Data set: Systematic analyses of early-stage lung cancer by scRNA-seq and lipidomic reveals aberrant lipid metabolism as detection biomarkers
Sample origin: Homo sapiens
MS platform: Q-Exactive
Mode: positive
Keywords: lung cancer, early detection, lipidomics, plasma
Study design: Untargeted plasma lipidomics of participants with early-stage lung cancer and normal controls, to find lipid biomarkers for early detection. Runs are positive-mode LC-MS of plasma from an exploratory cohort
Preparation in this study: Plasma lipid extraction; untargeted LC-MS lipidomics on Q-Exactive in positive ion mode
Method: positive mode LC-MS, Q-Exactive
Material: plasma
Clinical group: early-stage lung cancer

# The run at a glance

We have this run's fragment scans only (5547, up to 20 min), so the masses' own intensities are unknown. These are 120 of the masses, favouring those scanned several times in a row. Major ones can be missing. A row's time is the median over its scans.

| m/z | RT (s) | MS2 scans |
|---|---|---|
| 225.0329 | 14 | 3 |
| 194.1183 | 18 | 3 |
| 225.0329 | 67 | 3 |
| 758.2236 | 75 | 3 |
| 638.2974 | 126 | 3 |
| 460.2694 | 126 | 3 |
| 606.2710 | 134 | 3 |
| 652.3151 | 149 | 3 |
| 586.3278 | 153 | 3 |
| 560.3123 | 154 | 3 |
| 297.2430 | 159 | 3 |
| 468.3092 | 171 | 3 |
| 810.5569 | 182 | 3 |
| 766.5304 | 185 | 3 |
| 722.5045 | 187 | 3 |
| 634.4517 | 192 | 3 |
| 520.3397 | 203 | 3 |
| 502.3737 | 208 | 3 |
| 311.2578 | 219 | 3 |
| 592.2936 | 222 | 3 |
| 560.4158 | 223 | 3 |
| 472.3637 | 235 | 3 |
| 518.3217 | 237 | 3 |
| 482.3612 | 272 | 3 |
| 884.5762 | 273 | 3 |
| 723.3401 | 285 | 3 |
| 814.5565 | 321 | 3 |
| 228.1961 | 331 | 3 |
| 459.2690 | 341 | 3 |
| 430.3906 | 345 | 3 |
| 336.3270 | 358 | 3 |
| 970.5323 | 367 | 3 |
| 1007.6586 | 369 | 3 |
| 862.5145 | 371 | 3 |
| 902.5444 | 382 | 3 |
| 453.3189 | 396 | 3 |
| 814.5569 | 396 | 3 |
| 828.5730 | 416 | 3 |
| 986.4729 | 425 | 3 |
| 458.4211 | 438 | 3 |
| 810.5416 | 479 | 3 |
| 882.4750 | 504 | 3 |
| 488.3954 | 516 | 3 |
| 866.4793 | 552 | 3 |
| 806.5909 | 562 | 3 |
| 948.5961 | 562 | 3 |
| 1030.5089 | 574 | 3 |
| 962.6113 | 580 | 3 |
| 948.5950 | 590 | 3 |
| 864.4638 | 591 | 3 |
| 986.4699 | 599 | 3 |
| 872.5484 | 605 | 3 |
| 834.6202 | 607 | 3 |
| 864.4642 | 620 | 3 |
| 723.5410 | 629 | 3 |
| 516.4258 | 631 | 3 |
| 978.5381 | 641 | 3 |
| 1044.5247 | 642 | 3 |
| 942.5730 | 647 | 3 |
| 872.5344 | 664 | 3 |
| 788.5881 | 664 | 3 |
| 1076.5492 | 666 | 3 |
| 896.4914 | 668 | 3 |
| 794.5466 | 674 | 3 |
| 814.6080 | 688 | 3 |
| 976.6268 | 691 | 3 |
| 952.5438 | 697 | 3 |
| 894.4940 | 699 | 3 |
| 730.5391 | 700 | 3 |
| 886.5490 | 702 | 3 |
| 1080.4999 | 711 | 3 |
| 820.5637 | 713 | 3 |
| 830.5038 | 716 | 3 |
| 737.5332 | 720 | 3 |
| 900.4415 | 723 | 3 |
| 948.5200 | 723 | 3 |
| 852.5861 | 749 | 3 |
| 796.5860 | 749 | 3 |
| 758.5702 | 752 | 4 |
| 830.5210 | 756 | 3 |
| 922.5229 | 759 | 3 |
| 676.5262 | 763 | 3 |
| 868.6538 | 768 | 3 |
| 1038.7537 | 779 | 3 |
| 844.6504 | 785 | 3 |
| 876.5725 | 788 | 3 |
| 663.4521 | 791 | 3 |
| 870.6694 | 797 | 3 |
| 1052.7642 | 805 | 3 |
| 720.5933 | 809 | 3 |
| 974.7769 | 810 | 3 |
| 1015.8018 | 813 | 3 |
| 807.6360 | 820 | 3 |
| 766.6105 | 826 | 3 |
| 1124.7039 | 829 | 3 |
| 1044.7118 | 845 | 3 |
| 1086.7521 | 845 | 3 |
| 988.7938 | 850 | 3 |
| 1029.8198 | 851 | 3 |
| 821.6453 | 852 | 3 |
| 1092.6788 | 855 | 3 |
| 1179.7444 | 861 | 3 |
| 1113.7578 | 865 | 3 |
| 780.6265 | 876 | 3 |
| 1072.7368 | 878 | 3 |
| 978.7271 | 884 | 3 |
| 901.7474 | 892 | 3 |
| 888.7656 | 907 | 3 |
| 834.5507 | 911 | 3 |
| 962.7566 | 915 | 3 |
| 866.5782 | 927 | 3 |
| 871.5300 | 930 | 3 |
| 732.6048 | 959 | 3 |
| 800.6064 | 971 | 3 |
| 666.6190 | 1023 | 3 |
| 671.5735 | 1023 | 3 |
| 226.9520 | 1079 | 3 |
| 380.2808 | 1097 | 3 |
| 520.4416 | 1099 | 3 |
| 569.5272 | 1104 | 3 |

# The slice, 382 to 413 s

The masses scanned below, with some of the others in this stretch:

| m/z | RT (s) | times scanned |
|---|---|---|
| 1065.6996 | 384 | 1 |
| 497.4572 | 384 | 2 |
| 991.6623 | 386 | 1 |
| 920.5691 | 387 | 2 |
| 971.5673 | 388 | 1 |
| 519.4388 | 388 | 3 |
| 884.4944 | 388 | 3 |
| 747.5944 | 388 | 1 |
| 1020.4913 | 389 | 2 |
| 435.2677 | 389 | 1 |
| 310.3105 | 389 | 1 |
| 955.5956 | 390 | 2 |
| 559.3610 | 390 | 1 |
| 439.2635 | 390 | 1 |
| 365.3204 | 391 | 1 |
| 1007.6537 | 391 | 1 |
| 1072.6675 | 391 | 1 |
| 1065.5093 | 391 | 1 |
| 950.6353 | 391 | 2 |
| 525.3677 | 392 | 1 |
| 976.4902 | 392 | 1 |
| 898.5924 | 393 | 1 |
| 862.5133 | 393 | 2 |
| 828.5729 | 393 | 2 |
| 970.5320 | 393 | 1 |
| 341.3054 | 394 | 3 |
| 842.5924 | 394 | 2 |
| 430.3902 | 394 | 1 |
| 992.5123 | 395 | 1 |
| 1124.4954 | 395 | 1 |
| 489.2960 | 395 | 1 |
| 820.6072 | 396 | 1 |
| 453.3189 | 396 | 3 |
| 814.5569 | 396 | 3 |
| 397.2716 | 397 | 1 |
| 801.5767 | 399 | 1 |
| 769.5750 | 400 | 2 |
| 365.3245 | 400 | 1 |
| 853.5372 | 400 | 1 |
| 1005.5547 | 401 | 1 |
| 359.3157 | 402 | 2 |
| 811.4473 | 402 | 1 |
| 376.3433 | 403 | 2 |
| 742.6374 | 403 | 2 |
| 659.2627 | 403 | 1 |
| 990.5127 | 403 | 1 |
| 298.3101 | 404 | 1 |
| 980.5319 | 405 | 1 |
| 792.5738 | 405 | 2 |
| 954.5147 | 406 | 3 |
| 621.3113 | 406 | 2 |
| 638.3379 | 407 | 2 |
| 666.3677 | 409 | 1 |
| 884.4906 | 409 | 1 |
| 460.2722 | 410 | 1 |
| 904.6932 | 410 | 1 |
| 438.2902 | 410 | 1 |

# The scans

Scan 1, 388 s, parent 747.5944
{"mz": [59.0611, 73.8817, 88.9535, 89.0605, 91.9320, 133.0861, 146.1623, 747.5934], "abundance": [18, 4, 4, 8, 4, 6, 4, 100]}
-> Best ion formula, uncertain: C42H84O8P+. A better scan would help confirm this.

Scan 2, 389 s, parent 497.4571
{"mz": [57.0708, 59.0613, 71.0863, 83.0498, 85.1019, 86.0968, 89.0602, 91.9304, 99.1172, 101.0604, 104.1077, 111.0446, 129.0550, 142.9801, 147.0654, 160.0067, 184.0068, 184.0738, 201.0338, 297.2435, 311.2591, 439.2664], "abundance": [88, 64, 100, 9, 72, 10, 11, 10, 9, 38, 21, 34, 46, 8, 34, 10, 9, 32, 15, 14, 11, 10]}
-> Small ions: 104.1077 C5H14NO+, 85.1019 C6H13+, 71.0863 C5H11+, 59.0613 C2H7N2+, 57.0708 C4H9+. Formula: undetermined. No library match.

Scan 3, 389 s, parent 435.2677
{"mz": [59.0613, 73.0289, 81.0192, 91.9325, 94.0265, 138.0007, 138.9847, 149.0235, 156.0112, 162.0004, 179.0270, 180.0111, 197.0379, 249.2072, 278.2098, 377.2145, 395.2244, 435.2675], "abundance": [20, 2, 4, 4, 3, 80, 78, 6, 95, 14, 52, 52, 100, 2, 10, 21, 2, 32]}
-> Small ions: 59.0613 C2H7N2+. Ranked ion formulas (unconfirmed): C24H39N2O3S+, score 0.20. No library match.

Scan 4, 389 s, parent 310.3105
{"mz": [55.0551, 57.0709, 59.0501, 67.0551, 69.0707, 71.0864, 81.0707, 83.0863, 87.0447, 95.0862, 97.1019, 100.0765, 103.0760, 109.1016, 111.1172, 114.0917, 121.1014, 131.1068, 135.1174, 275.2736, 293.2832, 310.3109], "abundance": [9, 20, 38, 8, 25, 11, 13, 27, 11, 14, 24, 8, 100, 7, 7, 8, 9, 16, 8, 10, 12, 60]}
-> Assigned ions: 97.1019 C7H13+, 83.0863 C6H11+, 69.0707 C5H9+, 59.0501 C3H7O+. The ion is C20H40NO+. Likely class: Fatty Acyls.

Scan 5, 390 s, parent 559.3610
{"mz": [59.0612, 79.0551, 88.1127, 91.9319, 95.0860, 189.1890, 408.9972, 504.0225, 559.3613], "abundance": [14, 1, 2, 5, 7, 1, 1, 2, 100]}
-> Small ions: 95.0860 C7H11+, 88.1127 C5H14N+, 79.0551 C6H7+, 59.0612 C2H7N2+. Formula: undetermined. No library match.

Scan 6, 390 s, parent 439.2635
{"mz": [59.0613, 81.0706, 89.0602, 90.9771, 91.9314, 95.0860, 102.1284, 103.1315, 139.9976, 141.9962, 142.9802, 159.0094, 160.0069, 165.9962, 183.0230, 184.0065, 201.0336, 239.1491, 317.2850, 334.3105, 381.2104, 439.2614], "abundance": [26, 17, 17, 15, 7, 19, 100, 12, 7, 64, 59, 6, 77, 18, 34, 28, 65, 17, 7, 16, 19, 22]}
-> Small ions: 102.1284 C6H16N+, 95.0860 C7H11+, 89.0602 C4H9O2+, 81.0706 C6H9+, 59.0613 C2H7N2+. Ranked ion formulas (unconfirmed): C23H39N2O4S+, score 0.19. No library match.

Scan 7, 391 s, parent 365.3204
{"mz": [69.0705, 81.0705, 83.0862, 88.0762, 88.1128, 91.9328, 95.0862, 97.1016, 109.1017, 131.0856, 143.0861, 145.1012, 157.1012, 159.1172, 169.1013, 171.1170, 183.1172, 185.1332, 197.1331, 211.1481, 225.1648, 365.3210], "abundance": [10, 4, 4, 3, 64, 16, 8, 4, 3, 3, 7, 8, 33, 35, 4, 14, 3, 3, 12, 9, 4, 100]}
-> The ion is C27H41+. Another ion of the same compound would help confirm this.

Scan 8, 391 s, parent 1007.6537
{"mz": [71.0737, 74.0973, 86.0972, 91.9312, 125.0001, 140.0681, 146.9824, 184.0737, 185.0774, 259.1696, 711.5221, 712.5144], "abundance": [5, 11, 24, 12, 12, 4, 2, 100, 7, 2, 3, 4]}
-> Small ions: 86.0972 C5H12N+, 74.0973 C4H12N+. Formula: undetermined. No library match.

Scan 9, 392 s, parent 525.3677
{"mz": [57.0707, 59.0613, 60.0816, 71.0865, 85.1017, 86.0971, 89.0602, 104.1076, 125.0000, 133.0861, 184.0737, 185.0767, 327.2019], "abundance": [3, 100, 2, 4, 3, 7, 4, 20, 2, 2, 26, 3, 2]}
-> Small ions: 104.1076 C5H14NO+, 86.0971 C5H12N+, 59.0613 C2H7N2+. Ranked ion formulas (unconfirmed): C32H49N2O4+, score 0.29. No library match.

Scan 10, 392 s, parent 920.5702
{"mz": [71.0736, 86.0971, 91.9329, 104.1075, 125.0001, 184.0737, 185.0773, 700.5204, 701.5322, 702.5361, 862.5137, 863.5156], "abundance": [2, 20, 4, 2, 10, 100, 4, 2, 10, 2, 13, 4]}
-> Best ion formula, uncertain: C52H84NNaO9P+. Another ion of the same compound would help confirm this.

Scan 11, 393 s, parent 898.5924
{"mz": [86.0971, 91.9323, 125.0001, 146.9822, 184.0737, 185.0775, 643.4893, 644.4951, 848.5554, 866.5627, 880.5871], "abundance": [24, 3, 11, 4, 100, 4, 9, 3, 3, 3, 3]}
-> Likely the lipid PC 44:10;O (C52H84NO9P, [M+H]+).

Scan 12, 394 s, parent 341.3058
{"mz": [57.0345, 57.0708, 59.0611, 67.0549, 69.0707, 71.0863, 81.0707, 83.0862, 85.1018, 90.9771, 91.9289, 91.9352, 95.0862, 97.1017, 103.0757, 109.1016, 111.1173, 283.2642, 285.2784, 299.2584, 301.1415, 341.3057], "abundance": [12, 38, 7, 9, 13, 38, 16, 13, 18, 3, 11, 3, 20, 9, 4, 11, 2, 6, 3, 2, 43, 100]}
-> Best ion formula, uncertain: C21H41O3+. Possibly formed in the source.

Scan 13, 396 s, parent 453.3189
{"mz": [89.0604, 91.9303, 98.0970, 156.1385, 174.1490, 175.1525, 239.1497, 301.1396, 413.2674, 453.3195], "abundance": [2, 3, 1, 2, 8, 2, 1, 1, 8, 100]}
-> Best ion formula, uncertain: C24H46NaO6+. A better scan would help confirm this.

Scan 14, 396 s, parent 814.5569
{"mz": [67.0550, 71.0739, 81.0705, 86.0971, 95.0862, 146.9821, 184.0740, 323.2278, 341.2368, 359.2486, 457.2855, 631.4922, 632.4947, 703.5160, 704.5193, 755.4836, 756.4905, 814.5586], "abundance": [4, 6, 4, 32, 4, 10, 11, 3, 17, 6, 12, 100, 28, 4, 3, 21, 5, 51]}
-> Losses from the precursor: C3H9N to 755.4836. Tentatively the lipid PC 34:1;O2 (C42H82NO10P, [M+Na]+).

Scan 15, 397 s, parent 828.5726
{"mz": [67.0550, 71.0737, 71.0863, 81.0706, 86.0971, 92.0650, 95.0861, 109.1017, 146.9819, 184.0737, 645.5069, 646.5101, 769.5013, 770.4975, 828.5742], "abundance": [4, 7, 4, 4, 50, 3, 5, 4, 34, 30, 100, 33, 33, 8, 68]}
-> Losses from the precursor: C3H9N to 769.5013. Tentatively the lipid PC 35:1;O2 (C43H84NO10P, [M+Na]+).

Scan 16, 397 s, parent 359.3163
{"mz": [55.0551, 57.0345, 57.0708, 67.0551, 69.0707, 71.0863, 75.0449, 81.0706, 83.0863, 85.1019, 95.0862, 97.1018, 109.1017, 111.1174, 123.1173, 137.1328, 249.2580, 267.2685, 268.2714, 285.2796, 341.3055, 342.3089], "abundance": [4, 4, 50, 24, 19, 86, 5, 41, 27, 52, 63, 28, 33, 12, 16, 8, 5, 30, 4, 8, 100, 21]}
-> [M+H]+ of MG 18:0, C21H42O4; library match, given at the level the spectrum supports.

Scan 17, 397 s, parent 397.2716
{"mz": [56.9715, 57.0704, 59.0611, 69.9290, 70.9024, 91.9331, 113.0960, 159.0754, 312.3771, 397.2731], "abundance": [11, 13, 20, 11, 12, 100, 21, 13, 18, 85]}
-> Comes out with scan 16, and the two masses fit one molecule, C21H42O4, as [M+H]+ there and [M+K]+ here. The ion is then C21H42KO4+.

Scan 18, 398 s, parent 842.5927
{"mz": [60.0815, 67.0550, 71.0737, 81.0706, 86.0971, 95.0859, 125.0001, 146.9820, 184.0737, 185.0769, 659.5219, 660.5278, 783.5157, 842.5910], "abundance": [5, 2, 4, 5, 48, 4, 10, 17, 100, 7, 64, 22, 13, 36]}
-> Small ions: 86.0971 C5H12N+, 60.0815 C3H10N+. Formula: undetermined. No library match.

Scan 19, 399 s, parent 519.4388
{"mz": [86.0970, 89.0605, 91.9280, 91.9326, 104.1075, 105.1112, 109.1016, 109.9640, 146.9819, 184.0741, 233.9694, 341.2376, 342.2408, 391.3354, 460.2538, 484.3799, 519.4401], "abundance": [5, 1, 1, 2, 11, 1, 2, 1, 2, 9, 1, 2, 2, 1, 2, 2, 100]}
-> Small ions: 109.1016 C8H13+, 104.1075 C5H14NO+, 89.0605 C4H9O2+, 86.0970 C5H12N+. Formula: undetermined. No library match.

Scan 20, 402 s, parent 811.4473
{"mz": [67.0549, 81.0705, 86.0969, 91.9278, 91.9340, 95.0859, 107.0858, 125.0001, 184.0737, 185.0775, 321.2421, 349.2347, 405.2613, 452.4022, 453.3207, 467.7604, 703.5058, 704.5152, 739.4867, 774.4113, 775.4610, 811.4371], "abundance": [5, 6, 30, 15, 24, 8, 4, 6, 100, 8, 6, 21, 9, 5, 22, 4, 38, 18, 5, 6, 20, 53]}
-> Small ions: 95.0859 C7H11+, 86.0969 C5H12N+, 81.0705 C6H9+. Formula: undetermined. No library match.

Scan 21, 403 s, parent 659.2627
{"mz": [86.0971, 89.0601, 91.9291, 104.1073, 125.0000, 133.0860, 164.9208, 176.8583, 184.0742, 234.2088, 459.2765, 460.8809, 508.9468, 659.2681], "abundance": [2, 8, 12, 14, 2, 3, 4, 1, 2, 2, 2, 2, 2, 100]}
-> Small ions: 104.1073 C5H14NO+, 89.0601 C4H9O2+, 86.0971 C5H12N+. Formula: undetermined. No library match.

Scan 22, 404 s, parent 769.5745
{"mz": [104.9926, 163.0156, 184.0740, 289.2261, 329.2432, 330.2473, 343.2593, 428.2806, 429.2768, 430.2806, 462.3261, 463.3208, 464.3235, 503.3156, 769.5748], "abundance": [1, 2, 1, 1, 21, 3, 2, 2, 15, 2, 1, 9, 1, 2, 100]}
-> Best ion formula, uncertain: C42H83NaO8P+. Another ion of the same compound would help confirm this.

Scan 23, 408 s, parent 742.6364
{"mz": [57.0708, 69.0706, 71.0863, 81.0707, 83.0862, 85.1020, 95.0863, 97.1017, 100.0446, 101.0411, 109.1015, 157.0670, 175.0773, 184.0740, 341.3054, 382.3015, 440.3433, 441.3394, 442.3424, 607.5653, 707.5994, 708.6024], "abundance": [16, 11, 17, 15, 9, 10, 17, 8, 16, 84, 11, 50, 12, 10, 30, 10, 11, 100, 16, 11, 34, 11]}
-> Fragment formulas: 707.5994 C47H79O4+, 441.3394 C29H45O3+. [M+NH4]+ of DG 18:0_26:6, C47H80O5 (rule-based lipid annotation).

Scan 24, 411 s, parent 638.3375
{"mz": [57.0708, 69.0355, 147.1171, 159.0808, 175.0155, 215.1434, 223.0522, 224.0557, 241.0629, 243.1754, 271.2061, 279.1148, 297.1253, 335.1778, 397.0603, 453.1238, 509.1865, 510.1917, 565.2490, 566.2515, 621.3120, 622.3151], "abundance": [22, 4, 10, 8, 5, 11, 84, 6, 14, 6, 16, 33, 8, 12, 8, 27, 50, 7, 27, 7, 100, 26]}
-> Losses from the precursor: NH3 to 621.3120. Fragment formulas: 621.3120 C33H51O7P2+, 565.2490 C29H43O7P2+, 509.1865 C25H35O7P2+, 453.1238 C21H27O7P2+, 271.2061 C19H27O+, 57.0708 C4H9+. Tentatively CC(C)(C)c1ccc(OP2OCC3(CO2)COP(=O)(Oc2ccc(C(C)(C)C)cc2C(C)(C)C)OC3)c(C(C)(C)C)c1 (C33H50O7P2, [M+NH4]+).
Structure candidates for C33H50O7P2 [M+NH4]+, most likely first:
55% CC(C)(C)c1ccc(OP2OCC3(CO2)COP(=O)(Oc2ccc(C(C)(C)C)cc2C(C)(C)C)OC3)c(C(C)(C)C)c1
45% something else

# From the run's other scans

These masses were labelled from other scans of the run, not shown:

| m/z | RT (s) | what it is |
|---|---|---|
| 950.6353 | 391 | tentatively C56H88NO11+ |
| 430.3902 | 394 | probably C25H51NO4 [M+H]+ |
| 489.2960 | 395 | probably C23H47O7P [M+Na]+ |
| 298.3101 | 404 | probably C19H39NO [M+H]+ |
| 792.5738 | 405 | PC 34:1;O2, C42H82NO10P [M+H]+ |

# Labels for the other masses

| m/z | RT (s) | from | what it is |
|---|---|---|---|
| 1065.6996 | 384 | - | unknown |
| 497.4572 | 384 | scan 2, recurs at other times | unknown (perhaps background, or a peak's tail) |
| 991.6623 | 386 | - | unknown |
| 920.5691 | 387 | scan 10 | tentatively C52H84NNaO9P+ |
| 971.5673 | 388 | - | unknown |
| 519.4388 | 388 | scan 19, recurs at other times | unknown (perhaps background, or a peak's tail) |
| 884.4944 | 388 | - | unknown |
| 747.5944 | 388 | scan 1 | tentatively C42H84O8P+ |
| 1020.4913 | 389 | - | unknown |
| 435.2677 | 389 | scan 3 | unknown |
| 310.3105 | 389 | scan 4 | C20H40NO+ |
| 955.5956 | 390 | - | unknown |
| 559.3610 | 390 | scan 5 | unknown |
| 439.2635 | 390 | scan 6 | unknown |
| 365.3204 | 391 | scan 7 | probably C27H41+ |
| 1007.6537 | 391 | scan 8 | unknown |
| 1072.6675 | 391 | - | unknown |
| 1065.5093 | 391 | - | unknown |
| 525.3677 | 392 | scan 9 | unknown |
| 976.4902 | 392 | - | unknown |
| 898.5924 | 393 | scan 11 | likely PC 44:10;O, C52H84NO9P [M+H]+ |
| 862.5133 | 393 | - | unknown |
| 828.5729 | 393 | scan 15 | tentatively PC 35:1;O2, C43H84NO10P [M+Na]+ |
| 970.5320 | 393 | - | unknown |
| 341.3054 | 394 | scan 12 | tentatively C21H41O3+ |
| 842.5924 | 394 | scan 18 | unknown |
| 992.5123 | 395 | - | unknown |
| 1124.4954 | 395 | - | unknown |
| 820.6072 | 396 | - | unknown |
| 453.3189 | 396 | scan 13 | tentatively C24H46NaO6+ |
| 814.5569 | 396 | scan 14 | tentatively PC 34:1;O2, C42H82NO10P [M+Na]+ |
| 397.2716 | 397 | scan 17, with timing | probably [M+K]+ of the molecule that gives 359.3157 (putatively MG 18:0) |
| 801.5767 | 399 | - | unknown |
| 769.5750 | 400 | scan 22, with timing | tentatively C42H83NaO8P+, though it may just be [M+2Na-H]+ of the molecule that gives 742.6374 (DG 18:0_26:6) |
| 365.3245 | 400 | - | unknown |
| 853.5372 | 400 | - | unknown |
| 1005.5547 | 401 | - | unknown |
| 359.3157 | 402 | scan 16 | putatively MG 18:0, C21H42O4 [M+H]+ |
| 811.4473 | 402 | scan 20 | unknown |
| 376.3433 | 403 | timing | probably [M+NH4]+ of the molecule that gives 359.3157 (putatively MG 18:0) |
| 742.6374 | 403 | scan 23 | DG 18:0_26:6, C47H80O5 [M+NH4]+ |
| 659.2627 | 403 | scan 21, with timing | probably [M+K]+ of the molecule that gives 638.3379 (C33H50O7P2), usually a lab contaminant |
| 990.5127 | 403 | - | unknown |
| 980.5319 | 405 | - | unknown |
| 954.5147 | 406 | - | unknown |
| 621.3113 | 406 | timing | probably [M+H]+ of the molecule that gives 638.3379 (C33H50O7P2), usually a lab contaminant |
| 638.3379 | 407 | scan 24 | tentatively CC(C)(C)c1ccc(OP2OCC3(CO2)COP(=O)(Oc2ccc(C(C)(C)C)cc2C(C)(C)C)OC3)c(C(C)(C)C)c1, C33H50O7P2 [M+NH4]+, usually a lab contaminant |
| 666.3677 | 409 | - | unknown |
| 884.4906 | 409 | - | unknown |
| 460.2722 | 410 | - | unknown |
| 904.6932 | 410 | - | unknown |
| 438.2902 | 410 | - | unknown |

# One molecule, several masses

- At 402 s, 3 masses probably come from one molecule, putatively MG 18:0 (C21H42O4): 359.3157 [M+H]+, 376.3433 [M+NH4]+ and 397.2716 [M+K]+.
- At 407 s, 3 masses probably come from one molecule, tentatively CC(C)(C)c1ccc(OP2OCC3(CO2)COP(=O)(Oc2ccc(C(C)(C)C)cc2C(C)(C)C)OC3)c(C(C)(C)C)c1 (C33H50O7P2), usually a lab contaminant: 638.3379 [M+NH4]+, 621.3113 [M+H]+ and 659.2627 [M+K]+.